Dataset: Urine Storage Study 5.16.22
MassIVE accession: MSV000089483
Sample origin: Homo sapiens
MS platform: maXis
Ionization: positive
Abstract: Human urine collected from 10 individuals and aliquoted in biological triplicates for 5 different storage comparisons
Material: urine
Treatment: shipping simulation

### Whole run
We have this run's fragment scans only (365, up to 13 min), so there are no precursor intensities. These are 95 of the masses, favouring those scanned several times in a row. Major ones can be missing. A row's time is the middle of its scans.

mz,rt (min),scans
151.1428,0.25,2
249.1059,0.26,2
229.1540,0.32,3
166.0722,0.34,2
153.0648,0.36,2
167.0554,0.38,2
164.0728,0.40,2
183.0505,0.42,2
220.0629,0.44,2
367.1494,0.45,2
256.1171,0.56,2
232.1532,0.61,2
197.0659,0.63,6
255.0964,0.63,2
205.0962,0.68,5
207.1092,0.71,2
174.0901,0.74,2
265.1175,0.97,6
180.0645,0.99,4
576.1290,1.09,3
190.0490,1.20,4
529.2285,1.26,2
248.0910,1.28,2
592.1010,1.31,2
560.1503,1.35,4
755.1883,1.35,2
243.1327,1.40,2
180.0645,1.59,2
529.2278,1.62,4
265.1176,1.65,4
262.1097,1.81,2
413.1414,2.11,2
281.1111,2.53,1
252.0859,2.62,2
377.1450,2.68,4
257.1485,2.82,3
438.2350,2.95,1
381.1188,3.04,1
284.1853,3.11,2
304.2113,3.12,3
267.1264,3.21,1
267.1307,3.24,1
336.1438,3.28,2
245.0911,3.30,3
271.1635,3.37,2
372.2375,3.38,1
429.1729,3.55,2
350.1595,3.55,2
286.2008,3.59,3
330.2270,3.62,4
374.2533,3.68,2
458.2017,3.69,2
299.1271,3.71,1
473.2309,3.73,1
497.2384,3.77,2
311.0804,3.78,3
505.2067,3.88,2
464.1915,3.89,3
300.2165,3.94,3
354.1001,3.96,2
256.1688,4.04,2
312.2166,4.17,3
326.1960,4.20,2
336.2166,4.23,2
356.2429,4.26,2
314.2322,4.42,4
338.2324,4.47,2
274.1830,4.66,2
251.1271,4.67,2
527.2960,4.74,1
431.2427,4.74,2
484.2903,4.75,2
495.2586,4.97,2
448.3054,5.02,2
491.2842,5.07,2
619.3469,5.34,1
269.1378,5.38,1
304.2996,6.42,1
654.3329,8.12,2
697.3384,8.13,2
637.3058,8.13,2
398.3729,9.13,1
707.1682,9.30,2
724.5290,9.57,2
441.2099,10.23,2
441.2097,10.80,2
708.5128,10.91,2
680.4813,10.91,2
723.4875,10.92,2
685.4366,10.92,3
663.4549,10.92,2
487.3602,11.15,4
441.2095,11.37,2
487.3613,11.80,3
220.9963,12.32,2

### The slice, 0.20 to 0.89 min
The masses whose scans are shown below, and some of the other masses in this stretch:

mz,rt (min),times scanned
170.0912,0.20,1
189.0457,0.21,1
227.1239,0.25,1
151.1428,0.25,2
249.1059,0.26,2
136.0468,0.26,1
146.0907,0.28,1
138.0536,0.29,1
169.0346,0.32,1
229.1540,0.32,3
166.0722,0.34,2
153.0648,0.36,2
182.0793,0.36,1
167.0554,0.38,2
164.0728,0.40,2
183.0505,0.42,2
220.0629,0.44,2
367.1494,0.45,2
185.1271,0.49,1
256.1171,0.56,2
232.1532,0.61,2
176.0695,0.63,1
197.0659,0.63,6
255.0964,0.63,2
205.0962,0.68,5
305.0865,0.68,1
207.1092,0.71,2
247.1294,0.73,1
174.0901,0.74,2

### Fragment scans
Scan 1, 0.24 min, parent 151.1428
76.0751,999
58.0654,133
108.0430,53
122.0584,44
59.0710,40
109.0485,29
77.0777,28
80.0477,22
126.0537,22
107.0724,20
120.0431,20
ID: The ion at 76.0751 would be the monomer if this is a proton-bound dimer. By mass alone: 76.0751 C3H10NO+. No formula scored well. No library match.

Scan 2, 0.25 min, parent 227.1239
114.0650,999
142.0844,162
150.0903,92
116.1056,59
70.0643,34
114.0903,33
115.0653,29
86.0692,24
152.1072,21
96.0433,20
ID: Ion formula C8H15N6O2+; adduct and structure open. Estimated probability 0.99.

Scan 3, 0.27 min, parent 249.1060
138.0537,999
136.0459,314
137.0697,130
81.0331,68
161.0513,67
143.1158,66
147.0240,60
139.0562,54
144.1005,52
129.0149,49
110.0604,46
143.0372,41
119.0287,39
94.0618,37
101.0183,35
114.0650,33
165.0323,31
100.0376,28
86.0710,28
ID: Ion formula C8H14N6NaO2+; adduct and structure open. Another ion of the same compound would help confirm this. Estimated probability 0.97.

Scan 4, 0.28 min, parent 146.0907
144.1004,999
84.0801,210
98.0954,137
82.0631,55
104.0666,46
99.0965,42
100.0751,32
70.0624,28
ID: Ion formula probably C5H12N3O2+. This scan alone may not settle the call. Some main peaks are unassigned, so the spectrum may be mixed.

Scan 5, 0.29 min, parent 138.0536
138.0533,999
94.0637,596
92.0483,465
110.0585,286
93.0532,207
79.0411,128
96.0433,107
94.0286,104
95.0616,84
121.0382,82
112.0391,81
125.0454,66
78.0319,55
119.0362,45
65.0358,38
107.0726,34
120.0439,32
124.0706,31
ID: Ion formula C7H8NO2+; adduct and structure open. Estimated probability 1.00. Class: Pyridines and derivatives.

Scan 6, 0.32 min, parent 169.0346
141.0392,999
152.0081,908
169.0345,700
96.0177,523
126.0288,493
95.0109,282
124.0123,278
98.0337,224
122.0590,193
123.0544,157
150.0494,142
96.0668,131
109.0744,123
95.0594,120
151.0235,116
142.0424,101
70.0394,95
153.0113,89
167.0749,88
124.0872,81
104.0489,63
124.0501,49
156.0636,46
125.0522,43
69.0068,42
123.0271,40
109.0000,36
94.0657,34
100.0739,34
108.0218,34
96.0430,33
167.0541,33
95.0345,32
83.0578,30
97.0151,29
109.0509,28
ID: [M+H]+ of C5H4N4O3. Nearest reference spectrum Uric acid, O=c1[nH]c(=O)c2[nH]c(=O)[nH]c2[nH]1; the fit is partial, so an isomer is as likely. Class: Organoheterocyclic compounds / Imidazopyrimidines.

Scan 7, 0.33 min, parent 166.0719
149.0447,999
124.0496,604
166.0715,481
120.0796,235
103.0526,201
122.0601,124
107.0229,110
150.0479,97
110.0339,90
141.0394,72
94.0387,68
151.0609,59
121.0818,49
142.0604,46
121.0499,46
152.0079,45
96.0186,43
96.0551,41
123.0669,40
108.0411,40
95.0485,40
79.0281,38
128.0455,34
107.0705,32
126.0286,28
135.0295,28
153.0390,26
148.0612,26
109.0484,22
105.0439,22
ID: Likely formula C6H7N5O ([M+H]+, ion C6H8N5O+). Estimated probability 1.00. Class: Imidazopyrimidines.
Structure candidates for C6H7N5O [M+H]+, most likely first:
7-MeG, Cn1cnc2nc(N)nc(O)c21, p=15%
9-Methylguanine, Cn1cnc2c(O)nc(N)nc21, p=5%
1-Methylguanine, Cn1c(N)nc2nc[nH]c2c1=O, p=4%
not listed, p=76%

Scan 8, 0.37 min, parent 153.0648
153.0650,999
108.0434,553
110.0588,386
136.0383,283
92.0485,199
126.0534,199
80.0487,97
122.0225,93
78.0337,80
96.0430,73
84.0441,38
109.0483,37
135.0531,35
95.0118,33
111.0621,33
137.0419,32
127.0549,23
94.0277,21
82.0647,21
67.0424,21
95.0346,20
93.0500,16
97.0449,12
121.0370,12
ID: Fragment formulas: 110.0588 C6H8NO+, 108.0434 C6H6NO+. C7H8N2O2, [M+H]+: N1-Methyl-2-pyridone-5-carboxamide or an isomer (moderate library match). Cn1cc(C(=N)O)ccc1=O. Compound class: Organoheterocyclic compounds / Pyridines and derivatives.

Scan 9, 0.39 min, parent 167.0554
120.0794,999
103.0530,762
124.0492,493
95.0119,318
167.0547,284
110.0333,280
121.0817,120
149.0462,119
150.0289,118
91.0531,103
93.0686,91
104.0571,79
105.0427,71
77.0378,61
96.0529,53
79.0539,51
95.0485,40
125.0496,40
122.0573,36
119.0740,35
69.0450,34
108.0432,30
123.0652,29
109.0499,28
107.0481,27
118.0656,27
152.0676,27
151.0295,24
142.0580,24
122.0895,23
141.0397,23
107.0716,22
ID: Precursor loses NH3 to 150.0289, HNCO to 124.0492. Peaks explained: 150.0289 C6H4N3O2+, 124.0492 C5H6N3O+, 110.0333 C4H4N3O+. Likely formula C6H6N4O2 ([M+H]+, ion C6H7N4O2+). Some main peaks are unassigned, so the spectrum may be mixed.

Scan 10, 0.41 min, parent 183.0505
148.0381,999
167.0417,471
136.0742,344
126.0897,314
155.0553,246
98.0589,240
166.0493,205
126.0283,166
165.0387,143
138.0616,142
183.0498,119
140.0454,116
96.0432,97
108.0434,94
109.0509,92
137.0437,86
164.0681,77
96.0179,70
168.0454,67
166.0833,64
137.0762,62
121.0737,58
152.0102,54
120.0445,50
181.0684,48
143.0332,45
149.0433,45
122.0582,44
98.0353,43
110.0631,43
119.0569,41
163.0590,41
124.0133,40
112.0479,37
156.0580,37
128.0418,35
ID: Fragment formulas: 165.0387 C6H5N4O2+, 155.0553 C5H7N4O2+, 140.0454 C5H6N3O2+, 126.0283 C4H4N3O2+. Likely formula C6H6N4O3 ([M+H]+, ion C6H7N4O3+). Estimated probability 0.96.
Structure candidates for C6H6N4O3 [M+H]+, most likely first:
1-methyluric acid, Cn1c(=O)[nH]c2[nH]c(=O)[nH]c2c1=O, p=28%
CN1C(=O)NC(=N)C(=NC=O)C1=O, p=5%
3-methyl-4,9-dihydropurine-2,6,8-trione, CN1C(=O)NC(=O)C2=NC(=O)NC21, p=3%
not listed, p=64%

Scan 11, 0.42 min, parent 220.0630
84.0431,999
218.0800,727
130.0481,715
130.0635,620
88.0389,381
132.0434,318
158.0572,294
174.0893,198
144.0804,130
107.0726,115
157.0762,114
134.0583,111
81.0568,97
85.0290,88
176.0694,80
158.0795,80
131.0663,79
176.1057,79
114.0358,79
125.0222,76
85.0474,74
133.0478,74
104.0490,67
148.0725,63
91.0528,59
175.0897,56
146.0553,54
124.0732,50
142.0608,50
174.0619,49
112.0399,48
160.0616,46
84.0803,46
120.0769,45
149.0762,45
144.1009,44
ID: Likely formula C8H13NO4S ([M+H]+, ion C8H14NO4S+). Estimated probability 0.77. Class: Carboxylic acids and derivatives.

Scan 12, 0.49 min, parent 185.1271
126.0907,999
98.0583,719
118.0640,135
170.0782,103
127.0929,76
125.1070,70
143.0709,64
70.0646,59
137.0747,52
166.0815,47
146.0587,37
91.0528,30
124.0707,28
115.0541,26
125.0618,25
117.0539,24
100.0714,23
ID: Fragment formulas: 126.0907 C7H12NO+, 125.1070 C7H13N2+, 118.0640 C8H8N+, 98.0583 C5H8NO+, 70.0646 C4H8N+. [M+H]+ of C9H16N2O2, probably N-[3-(2-oxopyrrolidin-1-yl)propyl]acetamide, CC(=O)NCCCN1CCCC1=O. Estimated probability 0.78. Class: Pyrrolidines.
Structure candidates for C9H16N2O2 [M+H]+, most likely first:
N-[3-(2-oxopyrrolidin-1-yl)propyl]acetamide, CC(=O)NCCCN1CCCC1=O, p=78%
not listed, p=22%

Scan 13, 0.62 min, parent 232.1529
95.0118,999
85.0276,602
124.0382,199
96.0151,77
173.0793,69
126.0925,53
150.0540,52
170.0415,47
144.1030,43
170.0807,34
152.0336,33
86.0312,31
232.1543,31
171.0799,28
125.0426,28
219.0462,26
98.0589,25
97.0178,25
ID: Fragments: 124.0382 C6H6NO2+, 95.0118 C5H3O2+, 85.0276 C4H5O2+. Ion formula C11H22NO4+; adduct and structure open. Estimated probability 1.00.

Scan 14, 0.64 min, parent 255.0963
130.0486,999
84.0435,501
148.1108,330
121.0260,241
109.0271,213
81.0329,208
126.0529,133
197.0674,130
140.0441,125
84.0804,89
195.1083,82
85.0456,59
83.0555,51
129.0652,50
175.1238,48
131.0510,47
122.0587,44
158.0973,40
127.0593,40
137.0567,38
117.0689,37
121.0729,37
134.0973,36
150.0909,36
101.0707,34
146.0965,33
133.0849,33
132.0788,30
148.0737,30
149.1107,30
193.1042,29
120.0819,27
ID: Ion formula C11H15N2O5+; adduct and structure open. Estimated probability 0.98. Class: Carboxylic acids and derivatives.

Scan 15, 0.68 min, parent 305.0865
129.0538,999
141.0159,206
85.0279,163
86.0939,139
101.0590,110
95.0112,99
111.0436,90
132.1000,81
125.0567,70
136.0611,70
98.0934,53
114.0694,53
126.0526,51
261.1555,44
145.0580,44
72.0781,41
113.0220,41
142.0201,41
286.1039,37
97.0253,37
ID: Precursor loses C6H8O6 to 129.0538. Likely formula C12H16O9 ([M+H]+, ion C12H17O9+). This scan alone may not settle the call. Estimated probability 0.70.

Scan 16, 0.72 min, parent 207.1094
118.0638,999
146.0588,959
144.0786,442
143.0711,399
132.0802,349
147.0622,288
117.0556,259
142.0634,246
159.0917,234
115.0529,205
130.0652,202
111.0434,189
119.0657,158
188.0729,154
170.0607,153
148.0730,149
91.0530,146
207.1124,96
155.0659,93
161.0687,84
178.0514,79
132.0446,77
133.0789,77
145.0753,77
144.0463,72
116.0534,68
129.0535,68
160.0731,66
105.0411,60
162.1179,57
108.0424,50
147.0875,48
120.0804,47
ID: Ion formula C9H16N2NaO2+; adduct and structure open. Another ion of the same compound would help confirm this.

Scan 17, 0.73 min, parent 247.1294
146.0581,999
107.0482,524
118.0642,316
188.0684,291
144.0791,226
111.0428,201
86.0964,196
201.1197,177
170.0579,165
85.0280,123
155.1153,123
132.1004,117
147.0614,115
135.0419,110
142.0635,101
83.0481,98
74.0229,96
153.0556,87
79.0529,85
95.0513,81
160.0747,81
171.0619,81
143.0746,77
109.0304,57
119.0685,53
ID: Likely formula C10H18N2O5 ([M+H]+, ion C10H19N2O5+). This scan alone may not settle the call. Estimated probability 0.91.

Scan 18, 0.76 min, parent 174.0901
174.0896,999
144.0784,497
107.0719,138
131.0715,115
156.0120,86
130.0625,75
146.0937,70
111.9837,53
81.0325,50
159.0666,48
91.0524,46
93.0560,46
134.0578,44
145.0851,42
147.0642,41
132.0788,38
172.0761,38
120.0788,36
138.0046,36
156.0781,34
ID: Ion formula C11H12NO+; adduct and structure open. Estimated probability 0.99.
Structure candidates, most likely first:
C[n+]1cccc(Cc2ccco2)c1 as [M]+ (in silico), p=6%
5-(furan-2-ylmethyl)-2-methylpyridine, Cc1ccc(Cc2ccco2)cn1 as [M+H]+, p=4%
not listed, p=90%

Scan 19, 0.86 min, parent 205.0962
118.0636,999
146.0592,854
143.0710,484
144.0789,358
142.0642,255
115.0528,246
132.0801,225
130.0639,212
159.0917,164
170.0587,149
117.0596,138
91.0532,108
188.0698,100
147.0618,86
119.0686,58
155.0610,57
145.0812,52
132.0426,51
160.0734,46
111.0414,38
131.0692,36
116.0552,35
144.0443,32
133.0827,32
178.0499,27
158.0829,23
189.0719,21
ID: Assigned ions: 146.0592 C9H8NO+, 144.0789 C10H10N+, 118.0636 C8H8N+. Putatively Tryptophan (C11H12N2O2, [M+H]+): NC(Cc1c[nH]c2ccccc12)C(=O)O. (Organoheterocyclic compounds > Indoles and derivatives)

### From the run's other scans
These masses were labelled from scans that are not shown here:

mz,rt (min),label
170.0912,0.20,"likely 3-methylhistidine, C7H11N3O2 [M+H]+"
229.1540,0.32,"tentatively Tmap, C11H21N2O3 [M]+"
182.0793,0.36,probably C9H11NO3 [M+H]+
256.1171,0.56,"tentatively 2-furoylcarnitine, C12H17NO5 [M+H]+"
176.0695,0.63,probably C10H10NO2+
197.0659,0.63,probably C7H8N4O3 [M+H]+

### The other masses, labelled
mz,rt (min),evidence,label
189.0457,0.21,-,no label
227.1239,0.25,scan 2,C8H15N6O2+
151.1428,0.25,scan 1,no label
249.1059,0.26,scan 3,probably C8H14N6NaO2+
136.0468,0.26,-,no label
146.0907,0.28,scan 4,tentatively C5H12N3O2+ (the spectrum may be mixed)
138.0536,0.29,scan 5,C7H8NO2+
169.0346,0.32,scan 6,"tentatively Uric acid or an isomer, C5H4N4O3 [M+H]+"
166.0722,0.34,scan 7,probably C6H7N5O [M+H]+
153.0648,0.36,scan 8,"tentatively N1-Methyl-2-pyridone-5-carboxamide or an isomer, C7H8N2O2 [M+H]+"
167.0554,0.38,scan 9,probably C6H6N4O2 [M+H]+ (the spectrum may be mixed)
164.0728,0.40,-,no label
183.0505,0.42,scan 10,probably C6H6N4O3 [M+H]+
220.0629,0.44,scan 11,probably C8H13NO4S [M+H]+
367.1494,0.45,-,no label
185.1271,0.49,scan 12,"likely N-[3-(2-oxopyrrolidin-1-yl)propyl]acetamide, C9H16N2O2 [M+H]+"
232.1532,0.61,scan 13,C11H22NO4+
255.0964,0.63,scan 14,C11H15N2O5+
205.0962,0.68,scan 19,"putatively Tryptophan, C11H12N2O2 [M+H]+"
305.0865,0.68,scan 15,probably C12H16O9 [M+H]+
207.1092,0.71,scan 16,probably C9H16N2NaO2+
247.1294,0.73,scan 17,probably C10H18N2O5 [M+H]+
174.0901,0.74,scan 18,C11H12NO+